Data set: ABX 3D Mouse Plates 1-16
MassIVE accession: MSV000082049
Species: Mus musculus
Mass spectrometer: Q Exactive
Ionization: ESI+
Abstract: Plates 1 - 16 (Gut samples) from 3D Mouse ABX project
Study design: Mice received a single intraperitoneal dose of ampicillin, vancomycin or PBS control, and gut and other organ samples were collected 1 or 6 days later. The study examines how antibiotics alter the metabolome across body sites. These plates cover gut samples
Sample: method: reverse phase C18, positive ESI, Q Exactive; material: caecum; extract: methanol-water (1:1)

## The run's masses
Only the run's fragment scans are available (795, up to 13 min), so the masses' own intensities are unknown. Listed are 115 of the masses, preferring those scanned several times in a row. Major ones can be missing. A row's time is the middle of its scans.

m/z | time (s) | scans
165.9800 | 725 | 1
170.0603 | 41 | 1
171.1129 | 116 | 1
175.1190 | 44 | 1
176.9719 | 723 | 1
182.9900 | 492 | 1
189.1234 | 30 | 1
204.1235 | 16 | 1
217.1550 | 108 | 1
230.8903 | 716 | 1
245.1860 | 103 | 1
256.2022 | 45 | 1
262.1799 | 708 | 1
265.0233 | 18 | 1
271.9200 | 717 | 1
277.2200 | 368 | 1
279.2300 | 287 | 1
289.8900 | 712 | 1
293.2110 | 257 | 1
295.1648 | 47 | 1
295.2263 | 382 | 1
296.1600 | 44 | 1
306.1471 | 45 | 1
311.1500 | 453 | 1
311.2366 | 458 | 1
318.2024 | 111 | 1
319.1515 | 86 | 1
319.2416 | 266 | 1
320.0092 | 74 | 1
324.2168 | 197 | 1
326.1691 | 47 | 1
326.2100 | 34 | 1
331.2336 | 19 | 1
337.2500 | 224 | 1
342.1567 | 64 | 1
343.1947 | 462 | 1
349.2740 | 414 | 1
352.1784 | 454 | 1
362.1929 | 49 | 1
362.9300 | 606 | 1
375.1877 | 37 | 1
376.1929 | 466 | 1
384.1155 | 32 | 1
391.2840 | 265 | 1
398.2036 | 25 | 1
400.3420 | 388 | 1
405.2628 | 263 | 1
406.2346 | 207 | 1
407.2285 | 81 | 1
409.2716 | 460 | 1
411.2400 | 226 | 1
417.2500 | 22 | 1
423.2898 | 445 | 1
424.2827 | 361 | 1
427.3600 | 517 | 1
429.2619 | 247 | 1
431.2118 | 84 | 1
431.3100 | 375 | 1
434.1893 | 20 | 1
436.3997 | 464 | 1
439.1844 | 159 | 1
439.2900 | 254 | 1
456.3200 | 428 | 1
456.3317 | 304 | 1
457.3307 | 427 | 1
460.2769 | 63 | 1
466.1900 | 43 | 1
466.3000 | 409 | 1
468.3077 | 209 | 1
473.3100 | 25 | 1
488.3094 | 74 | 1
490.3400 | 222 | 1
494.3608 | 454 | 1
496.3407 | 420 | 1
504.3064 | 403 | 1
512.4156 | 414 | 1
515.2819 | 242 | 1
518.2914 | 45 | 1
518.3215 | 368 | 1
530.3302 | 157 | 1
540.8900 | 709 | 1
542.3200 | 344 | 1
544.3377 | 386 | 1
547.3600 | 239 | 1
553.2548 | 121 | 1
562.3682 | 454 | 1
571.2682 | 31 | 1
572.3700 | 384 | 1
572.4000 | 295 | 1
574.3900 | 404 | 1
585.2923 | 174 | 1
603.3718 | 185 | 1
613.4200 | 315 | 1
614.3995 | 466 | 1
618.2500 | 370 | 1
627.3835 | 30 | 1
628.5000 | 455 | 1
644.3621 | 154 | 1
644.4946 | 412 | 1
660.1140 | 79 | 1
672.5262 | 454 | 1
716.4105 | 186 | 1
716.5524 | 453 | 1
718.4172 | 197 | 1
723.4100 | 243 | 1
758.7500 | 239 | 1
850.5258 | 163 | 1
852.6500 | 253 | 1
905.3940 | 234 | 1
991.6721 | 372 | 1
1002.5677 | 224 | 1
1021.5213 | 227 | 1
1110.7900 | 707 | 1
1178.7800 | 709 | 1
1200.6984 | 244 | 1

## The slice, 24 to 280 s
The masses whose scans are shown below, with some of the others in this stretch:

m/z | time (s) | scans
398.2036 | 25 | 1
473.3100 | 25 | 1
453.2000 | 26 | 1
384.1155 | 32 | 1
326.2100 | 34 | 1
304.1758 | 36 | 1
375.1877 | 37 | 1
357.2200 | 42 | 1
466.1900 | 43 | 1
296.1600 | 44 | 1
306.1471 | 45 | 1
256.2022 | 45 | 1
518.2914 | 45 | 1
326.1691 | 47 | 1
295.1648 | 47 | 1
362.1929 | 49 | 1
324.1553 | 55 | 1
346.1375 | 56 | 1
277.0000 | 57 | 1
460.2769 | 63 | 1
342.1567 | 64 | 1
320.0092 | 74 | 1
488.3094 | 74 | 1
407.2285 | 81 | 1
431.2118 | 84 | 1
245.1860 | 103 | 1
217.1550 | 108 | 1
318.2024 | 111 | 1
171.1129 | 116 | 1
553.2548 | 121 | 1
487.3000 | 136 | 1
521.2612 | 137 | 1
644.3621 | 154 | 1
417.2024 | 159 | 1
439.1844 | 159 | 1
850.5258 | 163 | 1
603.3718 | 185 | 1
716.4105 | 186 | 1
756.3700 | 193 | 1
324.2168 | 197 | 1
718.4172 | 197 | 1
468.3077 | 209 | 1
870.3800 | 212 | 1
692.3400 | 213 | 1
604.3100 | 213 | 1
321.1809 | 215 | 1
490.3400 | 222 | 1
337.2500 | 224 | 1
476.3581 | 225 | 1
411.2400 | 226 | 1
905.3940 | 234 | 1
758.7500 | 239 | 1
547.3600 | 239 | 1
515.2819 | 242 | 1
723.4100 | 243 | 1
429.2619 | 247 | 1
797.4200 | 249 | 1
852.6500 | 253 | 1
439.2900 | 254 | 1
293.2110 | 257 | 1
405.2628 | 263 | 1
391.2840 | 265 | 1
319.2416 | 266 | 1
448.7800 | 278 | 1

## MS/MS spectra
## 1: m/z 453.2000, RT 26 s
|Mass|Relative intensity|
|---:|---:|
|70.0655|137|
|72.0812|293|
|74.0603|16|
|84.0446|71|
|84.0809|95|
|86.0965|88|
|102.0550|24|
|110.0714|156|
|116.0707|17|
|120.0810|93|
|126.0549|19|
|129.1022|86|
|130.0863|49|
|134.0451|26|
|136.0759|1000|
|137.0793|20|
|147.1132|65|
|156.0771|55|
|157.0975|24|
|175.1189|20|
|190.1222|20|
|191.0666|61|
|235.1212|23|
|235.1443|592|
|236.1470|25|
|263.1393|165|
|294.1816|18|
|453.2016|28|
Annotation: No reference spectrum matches. Formula: undetermined. Low-mass fragments fit 156.0771 C6H10N3O2+, 147.1132 C6H15N2O2+, 136.0759 C8H10NO+, 129.1022 C6H13N2O+, 120.0810 C8H10N+, 110.0714 C5H8N3+, 86.0965 C5H12N+, 84.0809 C5H10N+, 84.0446 C4H6NO+, 72.0812 C4H10N+, 70.0655 C4H8N+. Possible markers: 136.0759 (tyrosine immonium), 110.0714 (histidine immonium).

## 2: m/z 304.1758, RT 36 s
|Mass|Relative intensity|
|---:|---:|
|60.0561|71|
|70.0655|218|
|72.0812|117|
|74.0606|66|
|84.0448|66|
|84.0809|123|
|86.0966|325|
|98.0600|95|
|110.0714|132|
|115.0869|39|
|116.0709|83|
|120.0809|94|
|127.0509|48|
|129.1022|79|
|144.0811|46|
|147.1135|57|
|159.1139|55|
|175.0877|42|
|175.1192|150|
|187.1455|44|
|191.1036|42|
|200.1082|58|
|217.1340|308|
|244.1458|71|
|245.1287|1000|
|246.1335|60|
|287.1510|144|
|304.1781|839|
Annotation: C15H22N5O2+; most likely C15H21N5O2 as [M+H]+. No structure assigned. Estimated probability 0.91. Likely class: Carboxylic acids and derivatives.
Fragment ions: m/z 70.0655 C4H8N+; m/z 72.0812 C4H10N+; m/z 74.0606 C3H8NO+; m/z 84.0448 C4H6NO+; m/z 84.0809 C5H10N+; m/z 86.0966 C5H12N+; m/z 98.0600 C5H8NO+; m/z 110.0714 C5H8N3+; m/z 116.0709 C5H10NO2+; m/z 120.0809 C8H10N+; m/z 127.0509 C5H7N2O2+; m/z 129.1022 C6H13N2O+; m/z 144.0811 C10H10N+; m/z 147.1135 C6H15N2O2+; m/z 159.1139 C7H15N2O2+; m/z 175.0877 C10H11N2O+; m/z 175.1192 C6H15N4O2+; m/z 200.1082 C13H14NO+; m/z 217.1340 C13H17N2O+ (C2H5N3O lost); m/z 244.1458 C14H18N3O+ (CH4N2O lost); m/z 245.1287 C14H17N2O2+ (CH5N3 lost); m/z 287.1510 C15H19N4O2+ (NH3 lost); m/z 304.1781 C15H22N5O2+ (precursor)
Ranked candidates for C15H21N5O2 [M+H]+: N=C(N)NCCCC1NC(=O)C(Cc2ccccc2)NC1=O, p=0.53; CC1(CCNC(=N)N)NC(=O)C(Cc2ccccc2)NC1=O (in silico), p=0.03; none of these, p=0.44

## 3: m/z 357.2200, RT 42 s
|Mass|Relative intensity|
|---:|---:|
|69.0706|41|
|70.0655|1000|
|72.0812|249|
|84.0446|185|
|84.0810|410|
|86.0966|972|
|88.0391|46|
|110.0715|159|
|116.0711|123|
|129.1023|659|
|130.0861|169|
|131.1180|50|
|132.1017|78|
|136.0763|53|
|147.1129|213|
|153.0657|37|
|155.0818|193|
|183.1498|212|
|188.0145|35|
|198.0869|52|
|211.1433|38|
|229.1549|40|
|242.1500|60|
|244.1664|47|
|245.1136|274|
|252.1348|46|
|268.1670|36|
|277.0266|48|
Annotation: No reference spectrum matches. Candidate ion formulas, none certain: C18H33N2O3S+, score 0.35. Low-mass fragments fit 155.0818 C7H11N2O2+, 147.1129 C6H15N2O2+, 136.0763 C8H10NO+, 129.1023 C6H13N2O+, 116.0711 C5H10NO2+, 110.0715 C5H8N3+, 86.0966 C5H12N+, 84.0810 C5H10N+, 84.0446 C4H6NO+, 72.0812 C4H10N+, 70.0655 C4H8N+. Possible markers: 110.0715 (histidine immonium), 86.0966 (leucine or isoleucine immonium), 84.0810 (lysine or pipecolate immonium).

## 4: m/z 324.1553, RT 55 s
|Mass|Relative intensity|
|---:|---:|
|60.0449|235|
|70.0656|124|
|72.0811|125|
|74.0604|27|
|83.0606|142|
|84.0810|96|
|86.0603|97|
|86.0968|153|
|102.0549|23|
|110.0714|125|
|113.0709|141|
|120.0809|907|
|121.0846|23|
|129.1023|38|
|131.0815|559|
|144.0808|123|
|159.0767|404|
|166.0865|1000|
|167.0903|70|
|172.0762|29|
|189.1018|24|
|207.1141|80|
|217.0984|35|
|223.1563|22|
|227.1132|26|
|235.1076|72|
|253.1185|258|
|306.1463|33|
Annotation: [M+H]+ of C15H21N3O5; probably Ala-Ser-Phe, CC(N)C(=O)NC(CO)C(=O)NC(Cc1ccccc1)C(=O)O or a near isomer. Estimated probability 0.77.
Fragment ions: m/z 60.0449 C2H6NO+; m/z 70.0656 C4H8N+; m/z 72.0811 C4H10N+; m/z 83.0606 C4H7N2+; m/z 84.0810 C5H10N+; m/z 86.0603 C4H8NO+; m/z 86.0968 C5H12N+; m/z 110.0714 C5H8N3+; m/z 113.0709 C5H9N2O+; m/z 120.0809 C8H10N+; m/z 131.0815 C5H11N2O2+; m/z 144.0808 C10H10N+; m/z 159.0767 C6H11N2O3+; m/z 166.0865 C9H12NO2+; m/z 235.1076 C12H15N2O3+ (C3H7NO2 lost); m/z 253.1185 C12H17N2O4+ (C3H5NO lost)

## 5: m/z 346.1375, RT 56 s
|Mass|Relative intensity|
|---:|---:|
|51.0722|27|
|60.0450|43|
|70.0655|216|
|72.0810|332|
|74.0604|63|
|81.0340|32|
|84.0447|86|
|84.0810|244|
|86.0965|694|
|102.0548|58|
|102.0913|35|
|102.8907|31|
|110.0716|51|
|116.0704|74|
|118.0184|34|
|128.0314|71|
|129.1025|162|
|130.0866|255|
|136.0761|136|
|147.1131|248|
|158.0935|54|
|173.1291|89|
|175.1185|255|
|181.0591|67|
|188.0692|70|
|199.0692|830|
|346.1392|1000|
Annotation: Appears at about the same time as scan 4, and together they fit one molecule, C15H21N3O5, as [M+H]+ there and [M+Na]+ here. The ion is then C15H21N3NaO5+.
Fragment ions: m/z 60.0450 C2H6NO+; m/z 70.0655 C4H8N+; m/z 72.0810 C4H10N+; m/z 74.0604 C3H8NO+; m/z 84.0447 C4H6NO+; m/z 84.0810 C5H10N+; m/z 86.0965 C5H12N+; m/z 102.0548 C4H8NO2+; m/z 102.0913 C5H12NO+; m/z 110.0716 C5H8N3+; m/z 116.0704 C5H10NO2+; m/z 128.0314 C3H7NNaO3+; m/z 129.1025 C6H13N2O+; m/z 130.0866 C6H12NO2+; m/z 136.0761 C8H10NO+; m/z 147.1131 C6H15N2O2+; m/z 173.1291 C8H17N2O2+; m/z 181.0591 C6H10N2NaO3+; m/z 188.0692 C9H11NNaO2+; m/z 199.0692 C6H12N2NaO4+; m/z 346.1392 C15H21N3NaO5+ (precursor)
Ranked candidates for C15H21N3O5 [M+Na]+: Ser-Ala-Phe, CC(NC(=O)C(N)CO)C(=O)NC(Cc1ccccc1)C(=O)O, p=0.13; Ala-Ser-Phe, CC(N)C(=O)NC(CO)C(=O)NC(Cc1ccccc1)C(=O)O, p=0.05; none of these, p=0.82

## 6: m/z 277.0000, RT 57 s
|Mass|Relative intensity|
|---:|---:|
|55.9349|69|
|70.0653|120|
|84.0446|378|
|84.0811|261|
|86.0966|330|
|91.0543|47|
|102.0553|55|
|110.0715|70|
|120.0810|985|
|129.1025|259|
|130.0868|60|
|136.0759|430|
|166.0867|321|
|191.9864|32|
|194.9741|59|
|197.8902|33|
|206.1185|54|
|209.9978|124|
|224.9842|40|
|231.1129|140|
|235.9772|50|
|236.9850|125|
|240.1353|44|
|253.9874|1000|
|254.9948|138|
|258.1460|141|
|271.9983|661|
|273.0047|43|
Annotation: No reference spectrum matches. Formula: undetermined. Low-mass fragments fit 70.0653 C4H8N+.

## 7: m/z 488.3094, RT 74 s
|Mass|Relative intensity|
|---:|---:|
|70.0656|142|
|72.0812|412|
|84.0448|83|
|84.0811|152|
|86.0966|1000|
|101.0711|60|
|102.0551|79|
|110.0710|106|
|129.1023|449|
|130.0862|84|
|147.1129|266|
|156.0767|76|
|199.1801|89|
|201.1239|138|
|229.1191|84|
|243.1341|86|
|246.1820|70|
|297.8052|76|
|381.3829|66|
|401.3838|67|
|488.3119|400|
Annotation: C22H42N5O7+; most likely C22H41N5O7 as [M+H]+. No structure assigned. Estimated probability 0.96. Likely class: Polypeptides.
Fragment ions: m/z 70.0656 C4H8N+; m/z 72.0812 C4H10N+; m/z 84.0448 C4H6NO+; m/z 84.0811 C5H10N+; m/z 86.0966 C5H12N+; m/z 101.0711 C4H9N2O+; m/z 102.0551 C4H8NO2+; m/z 110.0710 C5H8N3+; m/z 129.1023 C6H13N2O+; m/z 130.0862 C6H12NO2+; m/z 147.1129 C6H15N2O2+; m/z 156.0767 C6H10N3O2+; m/z 199.1801 C11H23N2O+; m/z 201.1239 C9H17N2O3+; m/z 229.1191 C10H17N2O4+; m/z 243.1341 C11H19N2O4+; m/z 246.1820 C11H24N3O3+; m/z 488.3119 C22H42N5O7+ (precursor)

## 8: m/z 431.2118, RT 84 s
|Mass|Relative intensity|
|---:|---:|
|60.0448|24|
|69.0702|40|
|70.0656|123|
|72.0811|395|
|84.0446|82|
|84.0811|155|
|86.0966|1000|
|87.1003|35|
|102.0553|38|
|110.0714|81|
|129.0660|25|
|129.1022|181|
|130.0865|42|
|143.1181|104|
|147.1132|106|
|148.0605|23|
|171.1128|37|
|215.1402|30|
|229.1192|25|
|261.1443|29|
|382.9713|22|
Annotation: Ion formula probably C18H31N4O8+. This scan alone may not settle the call. Estimated probability 0.79.
Fragment ions: m/z 69.0702 C5H9+; m/z 70.0656 C4H8N+; m/z 72.0811 C4H10N+; m/z 84.0446 C4H6NO+; m/z 84.0811 C5H10N+; m/z 86.0966 C5H12N+; m/z 110.0714 C5H8N3+; m/z 129.1022 C6H13N2O+; m/z 130.0865 C6H12NO2+; m/z 143.1181 C7H15N2O+; m/z 147.1132 C6H15N2O2+

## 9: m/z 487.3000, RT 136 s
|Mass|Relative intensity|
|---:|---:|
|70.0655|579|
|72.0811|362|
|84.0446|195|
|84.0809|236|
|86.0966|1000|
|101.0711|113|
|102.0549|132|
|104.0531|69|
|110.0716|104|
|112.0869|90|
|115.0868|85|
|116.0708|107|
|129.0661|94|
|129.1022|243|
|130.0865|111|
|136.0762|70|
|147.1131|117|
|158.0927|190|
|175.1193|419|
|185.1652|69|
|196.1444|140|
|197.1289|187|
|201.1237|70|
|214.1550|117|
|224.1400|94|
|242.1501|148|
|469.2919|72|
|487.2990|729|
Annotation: C20H39N8O6+; most likely C20H38N8O6 as [M+H]+. No structure assigned. Estimated probability 0.92. Likely class: Polypeptides.
Fragment ions: m/z 70.0655 C4H8N+; m/z 72.0811 C4H10N+; m/z 84.0446 C4H6NO+; m/z 84.0809 C5H10N+; m/z 86.0966 C5H12N+; m/z 101.0711 C4H9N2O+; m/z 102.0549 C4H8NO2+; m/z 110.0716 C5H8N3+; m/z 112.0869 C5H10N3+; m/z 115.0868 C5H11N2O+; m/z 116.0708 C5H10NO2+; m/z 129.0661 C5H9N2O2+; m/z 129.1022 C6H13N2O+; m/z 130.0865 C6H12NO2+; m/z 136.0762 C8H10NO+; m/z 147.1131 C6H15N2O2+; m/z 158.0927 C6H12N3O2+; m/z 175.1193 C6H15N4O2+; m/z 185.1652 C10H21N2O+; m/z 196.1444 C10H18N3O+; m/z 197.1289 C10H17N2O2+; m/z 201.1237 C9H17N2O3+; m/z 214.1550 C10H20N3O2+; m/z 224.1400 C11H18N3O2+; m/z 242.1501 C11H20N3O3+; m/z 487.2990 C20H39N8O6+ (precursor)

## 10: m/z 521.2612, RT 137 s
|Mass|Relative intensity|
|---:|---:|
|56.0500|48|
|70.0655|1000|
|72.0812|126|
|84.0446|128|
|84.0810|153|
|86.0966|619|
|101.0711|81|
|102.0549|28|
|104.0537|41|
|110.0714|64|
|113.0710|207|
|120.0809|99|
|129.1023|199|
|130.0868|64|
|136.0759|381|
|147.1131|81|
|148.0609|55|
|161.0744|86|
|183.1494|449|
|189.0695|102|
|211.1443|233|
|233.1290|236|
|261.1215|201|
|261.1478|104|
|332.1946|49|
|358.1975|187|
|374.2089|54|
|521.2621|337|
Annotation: C25H37N4O8+; most likely C25H36N4O8 as [M+H]+. No structure assigned. Estimated probability 0.91. Likely class: Polypeptides.
Fragment ions: m/z 56.0500 C3H6N+; m/z 70.0655 C4H8N+; m/z 72.0812 C4H10N+; m/z 84.0446 C4H6NO+; m/z 84.0810 C5H10N+; m/z 86.0966 C5H12N+; m/z 101.0711 C4H9N2O+; m/z 110.0714 C5H8N3+; m/z 113.0710 C5H9N2O+; m/z 120.0809 C8H10N+; m/z 129.1023 C6H13N2O+; m/z 130.0868 C6H12NO2+; m/z 136.0759 C8H10NO+; m/z 147.1131 C6H15N2O2+; m/z 148.0609 C5H10NO4+; m/z 183.1494 C10H19N2O+; m/z 189.0695 C15H9+; m/z 211.1443 C11H19N2O2+; m/z 233.1290 C13H17N2O2+; m/z 358.1975 C16H28N3O6+; m/z 374.2089 C20H28N3O4+; m/z 521.2621 C25H37N4O8+ (precursor)
Ranked candidates for C25H36N4O8 [M+H]+: CCC(C)C(NC(=O)C1CCCN1C(=O)C(N)Cc1ccc(O)cc1)C(=O)NC(CCC(=O)O)C(=O)O (in silico), p=0.15; CC(C)CC(NC(=O)C1CCCN1C(=O)C(N)Cc1ccc(O)cc1)C(=O)NC(CCC(=O)O)C(=O)O (in silico), p=0.05; none of these, p=0.80

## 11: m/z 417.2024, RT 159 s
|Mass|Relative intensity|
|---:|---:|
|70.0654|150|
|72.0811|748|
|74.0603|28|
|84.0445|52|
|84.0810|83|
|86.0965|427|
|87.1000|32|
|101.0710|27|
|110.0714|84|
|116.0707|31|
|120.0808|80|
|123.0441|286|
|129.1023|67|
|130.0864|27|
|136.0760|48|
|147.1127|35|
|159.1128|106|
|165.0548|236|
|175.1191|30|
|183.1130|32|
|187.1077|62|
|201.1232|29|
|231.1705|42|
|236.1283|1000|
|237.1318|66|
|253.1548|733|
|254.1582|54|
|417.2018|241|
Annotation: C22H29N2O6+; most likely C22H28N2O6 as [M+H]+. No structure assigned. Estimated probability 0.96. Likely class: Phenols.
Fragment ions: m/z 70.0654 C4H8N+; m/z 72.0811 C4H10N+; m/z 84.0445 C4H6NO+; m/z 84.0810 C5H10N+; m/z 86.0965 C5H12N+; m/z 120.0808 C8H10N+; m/z 123.0441 C7H7O2+; m/z 129.1023 C6H13N2O+; m/z 136.0760 C8H10NO+; m/z 159.1128 C7H15N2O2+; m/z 165.0548 C9H9O3+; m/z 187.1077 C8H15N2O3+; m/z 231.1705 C11H23N2O3+; m/z 236.1283 C13H18NO3+; m/z 253.1548 C13H21N2O3+; m/z 417.2018 C22H29N2O6+ (precursor)
Ranked candidates for C22H28N2O6 [M+H]+: O=C(CCc1ccc(O)c(O)c1)NCCCCNC(=O)CCc1ccc(O)c(O)c1 (in silico), p=0.20; O=C(CCc1ccc(O)cc1O)NCCCCNC(=O)CCc1ccc(O)cc1O, p=0.04; none of these, p=0.76

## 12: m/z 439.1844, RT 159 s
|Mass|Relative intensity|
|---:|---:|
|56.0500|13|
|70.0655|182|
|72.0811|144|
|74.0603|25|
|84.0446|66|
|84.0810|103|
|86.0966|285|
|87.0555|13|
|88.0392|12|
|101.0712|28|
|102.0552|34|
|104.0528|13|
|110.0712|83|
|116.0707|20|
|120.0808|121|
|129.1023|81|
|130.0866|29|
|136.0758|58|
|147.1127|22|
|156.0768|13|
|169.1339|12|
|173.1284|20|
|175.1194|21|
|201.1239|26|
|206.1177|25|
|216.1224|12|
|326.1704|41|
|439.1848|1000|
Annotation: Comes out with scan 11, and together they fit one molecule, C22H28N2O6, as [M+H]+ there and [M+Na]+ here. So this ion is probably C22H28N2NaO6+.
Fragment ions: m/z 56.0500 C3H6N+; m/z 70.0655 C4H8N+; m/z 72.0811 C4H10N+; m/z 74.0603 C3H8NO+; m/z 84.0446 C4H6NO+; m/z 84.0810 C5H10N+; m/z 86.0966 C5H12N+; m/z 87.0555 C3H7N2O+; m/z 88.0392 C3H6NO2+; m/z 101.0712 C4H9N2O+; m/z 102.0552 C4H8NO2+; m/z 116.0707 C5H10NO2+; m/z 120.0808 C8H10N+; m/z 129.1023 C6H13N2O+; m/z 130.0866 C6H12NO2+; m/z 136.0758 C8H10NO+; m/z 147.1127 C6H15N2O2+; m/z 169.1339 C9H17N2O+; m/z 173.1284 C8H17N2O2+; m/z 201.1239 C9H17N2O3+; m/z 206.1177 C12H16NO2+; m/z 216.1224 C10H18NO4+; m/z 439.1848 C22H28N2NaO6+ (precursor)

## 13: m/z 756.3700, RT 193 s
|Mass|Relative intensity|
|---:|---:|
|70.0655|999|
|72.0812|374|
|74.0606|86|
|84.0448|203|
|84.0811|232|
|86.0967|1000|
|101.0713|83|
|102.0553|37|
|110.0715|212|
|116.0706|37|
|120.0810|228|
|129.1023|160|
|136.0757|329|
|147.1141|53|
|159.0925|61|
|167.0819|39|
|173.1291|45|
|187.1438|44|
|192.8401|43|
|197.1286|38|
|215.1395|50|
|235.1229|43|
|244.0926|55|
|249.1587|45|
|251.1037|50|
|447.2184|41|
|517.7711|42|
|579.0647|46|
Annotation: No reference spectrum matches. Candidate ion formulas, none certain: C39H54N3O12+, score 0.13. Low-mass fragments fit 159.0925 C10H11N2+, 136.0757 C8H10NO+, 129.1023 C6H13N2O+, 120.0810 C8H10N+, 110.0715 C5H8N3+, 101.0713 C4H9N2O+, 86.0967 C5H12N+, 84.0811 C5H10N+, 84.0448 C4H6NO+, 74.0606 C3H8NO+, 72.0812 C4H10N+, 70.0655 C4H8N+. Possible markers: 136.0757 (tyrosine immonium), 120.0810 (phenylalanine immonium), 110.0715 (histidine immonium).

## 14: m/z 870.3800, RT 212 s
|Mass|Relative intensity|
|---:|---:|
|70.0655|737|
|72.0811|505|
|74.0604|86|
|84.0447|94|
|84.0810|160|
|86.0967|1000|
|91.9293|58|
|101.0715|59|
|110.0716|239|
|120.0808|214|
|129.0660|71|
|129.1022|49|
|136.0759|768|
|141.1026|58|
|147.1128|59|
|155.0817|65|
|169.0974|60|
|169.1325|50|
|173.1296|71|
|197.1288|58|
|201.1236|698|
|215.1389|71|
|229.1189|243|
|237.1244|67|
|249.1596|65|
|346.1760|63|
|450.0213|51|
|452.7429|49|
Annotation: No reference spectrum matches. Formula: undetermined. Low-mass fragments fit 169.0974 C8H13N2O2+, 155.0817 C7H11N2O2+, 147.1128 C6H15N2O2+, 141.1026 C7H13N2O+, 136.0759 C8H10NO+, 129.0660 C5H9N2O2+, 120.0808 C8H10N+, 110.0716 C5H8N3+, 101.0715 C4H9N2O+, 86.0967 C5H12N+, 84.0810 C5H10N+, 84.0447 C4H6NO+, 74.0604 C3H8NO+, 72.0811 C4H10N+, 70.0655 C4H8N+. Possible markers: 136.0759 (tyrosine immonium), 120.0808 (phenylalanine immonium), 110.0716 (histidine immonium).

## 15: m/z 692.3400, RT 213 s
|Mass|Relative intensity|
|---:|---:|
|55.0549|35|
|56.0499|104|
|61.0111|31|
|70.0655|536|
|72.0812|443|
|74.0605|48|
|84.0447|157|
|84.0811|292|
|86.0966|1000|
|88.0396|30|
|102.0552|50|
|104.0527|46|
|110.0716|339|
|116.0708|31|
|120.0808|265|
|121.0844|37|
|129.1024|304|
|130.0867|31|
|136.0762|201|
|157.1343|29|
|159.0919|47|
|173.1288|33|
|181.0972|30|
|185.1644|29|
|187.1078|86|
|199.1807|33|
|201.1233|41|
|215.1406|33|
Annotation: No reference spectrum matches. Formula: undetermined. Low-mass fragments fit 136.0762 C8H10NO+, 129.1024 C6H13N2O+, 120.0808 C8H10N+, 110.0716 C5H8N3+, 102.0552 C4H8NO2+, 86.0966 C5H12N+, 84.0811 C5H10N+, 84.0447 C4H6NO+, 72.0812 C4H10N+, 70.0655 C4H8N+, 56.0499 C3H6N+. Possible markers: 136.0762 (tyrosine immonium), 120.0808 (phenylalanine immonium), 110.0716 (histidine immonium).

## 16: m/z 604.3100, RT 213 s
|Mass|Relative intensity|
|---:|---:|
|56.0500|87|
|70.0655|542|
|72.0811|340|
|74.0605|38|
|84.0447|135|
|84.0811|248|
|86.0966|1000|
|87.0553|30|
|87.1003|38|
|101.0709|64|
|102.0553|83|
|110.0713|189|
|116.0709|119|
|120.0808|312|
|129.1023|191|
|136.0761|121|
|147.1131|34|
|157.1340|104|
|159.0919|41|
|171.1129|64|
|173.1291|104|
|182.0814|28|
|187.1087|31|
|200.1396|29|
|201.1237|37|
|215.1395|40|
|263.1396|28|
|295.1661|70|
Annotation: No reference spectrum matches. Formula: undetermined. Low-mass fragments fit 157.1340 C8H17N2O+, 136.0761 C8H10NO+, 129.1023 C6H13N2O+, 120.0808 C8H10N+, 116.0709 C5H10NO2+, 110.0713 C5H8N3+, 102.0553 C4H8NO2+, 101.0709 C4H9N2O+, 86.0966 C5H12N+, 84.0811 C5H10N+, 84.0447 C4H6NO+, 72.0811 C4H10N+, 70.0655 C4H8N+, 56.0500 C3H6N+. Possible markers: 120.0808 (phenylalanine immonium), 110.0713 (histidine immonium), 86.0966 (leucine or isoleucine immonium).

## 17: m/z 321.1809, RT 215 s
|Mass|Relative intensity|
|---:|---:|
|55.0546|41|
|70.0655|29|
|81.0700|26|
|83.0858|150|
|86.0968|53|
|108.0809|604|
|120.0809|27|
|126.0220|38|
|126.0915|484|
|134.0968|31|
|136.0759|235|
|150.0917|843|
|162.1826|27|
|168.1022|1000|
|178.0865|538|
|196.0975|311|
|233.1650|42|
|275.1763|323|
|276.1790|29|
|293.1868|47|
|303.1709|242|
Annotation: C17H25N2O4+; most likely C17H24N2O4 as [M+H]+. No structure assigned. Estimated probability 0.92.
Fragment ions: m/z 55.0546 C4H7+; m/z 83.0858 C6H11+; m/z 86.0968 C5H12N+; m/z 108.0809 C7H10N+; m/z 126.0915 C7H12NO+; m/z 136.0759 C8H10NO+; m/z 150.0917 C9H12NO+; m/z 168.1022 C9H14NO2+; m/z 178.0865 C10H12NO2+; m/z 196.0975 C10H14NO3+; m/z 233.1650 C14H21N2O+ (C3H4O3 lost); m/z 275.1763 C16H23N2O2+ (CH2O2 lost); m/z 293.1868 C16H25N2O3+ (CO lost); m/z 303.1709 C17H23N2O3+ (H2O lost)

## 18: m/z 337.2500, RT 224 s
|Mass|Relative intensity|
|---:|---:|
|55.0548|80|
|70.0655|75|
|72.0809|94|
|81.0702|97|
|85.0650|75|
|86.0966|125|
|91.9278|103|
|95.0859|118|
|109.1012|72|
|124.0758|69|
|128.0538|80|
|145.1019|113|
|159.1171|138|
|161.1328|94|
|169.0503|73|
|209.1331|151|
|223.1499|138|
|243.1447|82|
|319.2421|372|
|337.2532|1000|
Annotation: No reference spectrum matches. Formula: undetermined. Low-mass fragments fit 161.1328 C12H17+, 159.1171 C12H15+, 145.1019 C11H13+, 124.0758 C7H10NO+, 109.1012 C8H13+, 95.0859 C7H11+, 86.0966 C5H12N+, 85.0650 C5H9O+, 81.0702 C6H9+, 72.0809 C4H10N+, 70.0655 C4H8N+, 55.0548 C4H7+. Possible markers: 86.0966 (leucine or isoleucine immonium), 70.0655 (proline immonium).

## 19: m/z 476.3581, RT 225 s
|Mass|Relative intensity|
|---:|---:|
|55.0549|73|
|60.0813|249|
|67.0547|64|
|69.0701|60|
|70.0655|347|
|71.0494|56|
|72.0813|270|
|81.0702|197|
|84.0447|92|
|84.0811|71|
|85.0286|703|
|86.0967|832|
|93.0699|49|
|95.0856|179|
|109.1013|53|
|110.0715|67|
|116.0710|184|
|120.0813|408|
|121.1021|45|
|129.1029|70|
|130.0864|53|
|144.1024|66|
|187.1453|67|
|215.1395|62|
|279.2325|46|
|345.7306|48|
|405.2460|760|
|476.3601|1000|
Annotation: A weak lead: CAR 18:0;O3, C25H49NO7, [M+H]+. Estimated probability 0.58.
Fragment ions: m/z 55.0549 C4H7+; m/z 60.0813 C3H10N+; m/z 67.0547 C5H7+; m/z 69.0701 C5H9+; m/z 70.0655 C4H8N+; m/z 71.0494 C4H7O+; m/z 72.0813 C4H10N+; m/z 81.0702 C6H9+; m/z 84.0447 C4H6NO+; m/z 84.0811 C5H10N+; m/z 85.0286 C4H5O2+; m/z 86.0967 C5H12N+; m/z 93.0699 C7H9+; m/z 95.0856 C7H11+; m/z 109.1013 C8H13+; m/z 116.0710 C5H10NO2+; m/z 120.0813 C8H10N+; m/z 121.1021 C9H13+; m/z 130.0864 C6H12NO2+; m/z 144.1024 C7H14NO2+; m/z 476.3601 C25H50NO7+ (precursor)

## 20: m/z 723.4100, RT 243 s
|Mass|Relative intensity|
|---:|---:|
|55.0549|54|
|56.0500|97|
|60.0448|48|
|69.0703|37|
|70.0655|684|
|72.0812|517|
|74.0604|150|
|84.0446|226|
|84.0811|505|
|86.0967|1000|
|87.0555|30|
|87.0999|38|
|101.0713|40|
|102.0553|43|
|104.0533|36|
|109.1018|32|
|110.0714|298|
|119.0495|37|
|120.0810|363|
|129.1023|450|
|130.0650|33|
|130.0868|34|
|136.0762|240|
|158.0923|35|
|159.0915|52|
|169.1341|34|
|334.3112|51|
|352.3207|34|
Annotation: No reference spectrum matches. Formula: undetermined. Low-mass fragments fit 159.0915 C10H11N2+, 136.0762 C8H10NO+, 129.1023 C6H13N2O+, 120.0810 C8H10N+, 110.0714 C5H8N3+, 86.0967 C5H12N+, 84.0811 C5H10N+, 84.0446 C4H6NO+, 74.0604 C3H8NO+, 72.0812 C4H10N+, 70.0655 C4H8N+, 56.0500 C3H6N+, 55.0549 C4H7+. Possible markers: 136.0762 (tyrosine immonium), 120.0810 (phenylalanine immonium), 110.0714 (histidine immonium).

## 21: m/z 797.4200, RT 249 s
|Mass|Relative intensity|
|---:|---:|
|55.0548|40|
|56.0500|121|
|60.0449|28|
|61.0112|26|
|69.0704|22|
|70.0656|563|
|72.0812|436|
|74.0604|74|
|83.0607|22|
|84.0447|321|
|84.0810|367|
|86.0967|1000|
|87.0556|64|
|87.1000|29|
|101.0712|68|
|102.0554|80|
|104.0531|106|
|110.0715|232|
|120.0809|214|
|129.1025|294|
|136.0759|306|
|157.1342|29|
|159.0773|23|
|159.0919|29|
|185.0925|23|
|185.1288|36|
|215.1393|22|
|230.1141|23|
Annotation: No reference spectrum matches. Formula: undetermined. Low-mass fragments fit 136.0759 C8H10NO+, 129.1025 C6H13N2O+, 120.0809 C8H10N+, 110.0715 C5H8N3+, 102.0554 C4H8NO2+, 101.0712 C4H9N2O+, 87.0556 C3H7N2O+, 86.0967 C5H12N+, 84.0810 C5H10N+, 84.0447 C4H6NO+, 74.0604 C3H8NO+, 72.0812 C4H10N+, 70.0656 C4H8N+, 56.0500 C3H6N+. Possible markers: 136.0759 (tyrosine immonium), 120.0809 (phenylalanine immonium), 110.0715 (histidine immonium).

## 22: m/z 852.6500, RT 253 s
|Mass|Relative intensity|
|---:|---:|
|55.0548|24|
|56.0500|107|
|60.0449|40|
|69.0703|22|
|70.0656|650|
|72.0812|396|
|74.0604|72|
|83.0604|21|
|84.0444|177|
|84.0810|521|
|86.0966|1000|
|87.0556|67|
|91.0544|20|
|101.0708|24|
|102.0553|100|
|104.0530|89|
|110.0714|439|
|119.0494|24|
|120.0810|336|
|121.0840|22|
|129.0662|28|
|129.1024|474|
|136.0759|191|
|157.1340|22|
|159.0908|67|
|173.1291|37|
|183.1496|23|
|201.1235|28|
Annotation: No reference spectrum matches. Formula: undetermined. Low-mass fragments fit 136.0759 C8H10NO+, 129.1024 C6H13N2O+, 120.0810 C8H10N+, 110.0714 C5H8N3+, 102.0553 C4H8NO2+, 87.0556 C3H7N2O+, 86.0966 C5H12N+, 84.0810 C5H10N+, 84.0444 C4H6NO+, 74.0604 C3H8NO+, 72.0812 C4H10N+, 70.0656 C4H8N+, 56.0500 C3H6N+. Possible markers: 136.0759 (tyrosine immonium), 120.0810 (phenylalanine immonium), 110.0714 (histidine immonium).

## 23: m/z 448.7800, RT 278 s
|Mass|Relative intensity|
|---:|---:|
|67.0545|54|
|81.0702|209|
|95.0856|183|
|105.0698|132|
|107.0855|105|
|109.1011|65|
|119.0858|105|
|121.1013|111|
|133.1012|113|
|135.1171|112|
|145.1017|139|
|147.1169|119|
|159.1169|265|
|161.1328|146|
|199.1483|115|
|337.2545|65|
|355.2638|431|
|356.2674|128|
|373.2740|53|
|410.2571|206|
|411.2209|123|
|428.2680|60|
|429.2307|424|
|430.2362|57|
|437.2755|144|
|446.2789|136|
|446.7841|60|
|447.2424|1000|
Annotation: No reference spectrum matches. Formula: undetermined. Low-mass fragments fit 161.1328 C12H17+, 159.1169 C12H15+, 147.1169 C11H15+, 145.1017 C11H13+, 135.1171 C10H15+, 133.1012 C10H13+, 121.1013 C9H13+, 119.0858 C9H11+, 109.1011 C8H13+, 107.0855 C8H11+, 105.0698 C8H9+, 95.0856 C7H11+, 81.0702 C6H9+, 67.0545 C5H7+.

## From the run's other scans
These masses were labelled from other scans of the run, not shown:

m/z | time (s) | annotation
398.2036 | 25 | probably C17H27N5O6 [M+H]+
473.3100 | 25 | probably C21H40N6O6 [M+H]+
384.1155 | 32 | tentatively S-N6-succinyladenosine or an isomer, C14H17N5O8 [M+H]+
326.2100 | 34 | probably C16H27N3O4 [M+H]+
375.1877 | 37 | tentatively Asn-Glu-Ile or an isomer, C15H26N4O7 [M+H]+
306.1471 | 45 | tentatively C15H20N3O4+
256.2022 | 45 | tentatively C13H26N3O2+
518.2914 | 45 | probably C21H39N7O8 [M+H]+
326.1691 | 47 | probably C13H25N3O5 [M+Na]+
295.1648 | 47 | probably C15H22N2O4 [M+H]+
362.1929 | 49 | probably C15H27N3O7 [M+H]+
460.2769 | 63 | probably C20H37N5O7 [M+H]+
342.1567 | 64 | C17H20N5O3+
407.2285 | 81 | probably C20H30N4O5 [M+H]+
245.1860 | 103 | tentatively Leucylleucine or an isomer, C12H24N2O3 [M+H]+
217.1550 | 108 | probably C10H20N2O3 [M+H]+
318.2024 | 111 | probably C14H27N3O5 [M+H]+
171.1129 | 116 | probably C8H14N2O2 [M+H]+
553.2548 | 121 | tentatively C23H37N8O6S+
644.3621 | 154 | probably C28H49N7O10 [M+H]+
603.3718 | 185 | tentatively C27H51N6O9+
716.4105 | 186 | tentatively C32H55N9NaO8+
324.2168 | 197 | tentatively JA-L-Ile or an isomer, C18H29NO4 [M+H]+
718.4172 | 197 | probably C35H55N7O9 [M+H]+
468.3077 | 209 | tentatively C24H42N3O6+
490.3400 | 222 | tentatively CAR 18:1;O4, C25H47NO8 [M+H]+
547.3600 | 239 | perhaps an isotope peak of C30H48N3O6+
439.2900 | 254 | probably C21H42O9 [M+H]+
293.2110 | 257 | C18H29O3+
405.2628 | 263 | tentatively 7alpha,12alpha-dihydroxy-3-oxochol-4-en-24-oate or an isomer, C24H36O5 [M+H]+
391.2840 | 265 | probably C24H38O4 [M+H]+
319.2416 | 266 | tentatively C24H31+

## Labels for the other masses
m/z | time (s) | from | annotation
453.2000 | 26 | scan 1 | not assigned
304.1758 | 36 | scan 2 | probably C15H21N5O2 [M+H]+
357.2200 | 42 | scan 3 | not assigned
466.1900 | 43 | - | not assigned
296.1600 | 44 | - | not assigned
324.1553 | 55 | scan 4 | likely Ala-Ser-Phe or an isomer, C15H21N3O5 [M+H]+
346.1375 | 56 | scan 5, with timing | probably [M+Na]+ of the molecule that gives 324.1553 (likely Ala-Ser-Phe or an isomer)
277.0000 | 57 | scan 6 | not assigned
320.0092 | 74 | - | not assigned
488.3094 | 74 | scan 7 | probably C22H41N5O7 [M+H]+
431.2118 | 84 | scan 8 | tentatively C18H31N4O8+
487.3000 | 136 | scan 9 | probably C20H38N8O6 [M+H]+
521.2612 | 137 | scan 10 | probably C25H36N4O8 [M+H]+
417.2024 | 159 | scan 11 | probably C22H28N2O6 [M+H]+
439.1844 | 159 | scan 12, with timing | probably [M+Na]+ of the molecule that gives 417.2024 (C22H28N2O6)
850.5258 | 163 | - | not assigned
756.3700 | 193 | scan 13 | not assigned
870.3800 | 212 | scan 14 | not assigned
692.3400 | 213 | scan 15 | not assigned
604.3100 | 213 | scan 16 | not assigned
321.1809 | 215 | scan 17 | probably C17H24N2O4 [M+H]+
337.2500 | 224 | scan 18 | not assigned
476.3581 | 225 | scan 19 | tentatively CAR 18:0;O3, C25H49NO7 [M+H]+
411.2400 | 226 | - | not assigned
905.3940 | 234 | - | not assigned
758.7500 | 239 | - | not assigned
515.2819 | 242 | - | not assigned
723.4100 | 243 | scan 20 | not assigned
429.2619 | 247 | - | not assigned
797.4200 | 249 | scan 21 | not assigned
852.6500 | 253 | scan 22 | not assigned
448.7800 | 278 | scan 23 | not assigned

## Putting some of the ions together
- At 55 s, 2 masses probably come from one molecule, likely Ala-Ser-Phe or an isomer (C15H21N3O5): 324.1553 [M+H]+ and 346.1375 [M+Na]+.
- At 159 s, 2 masses probably come from one molecule, C22H28N2O6: 417.2024 [M+H]+ and 439.1844 [M+Na]+.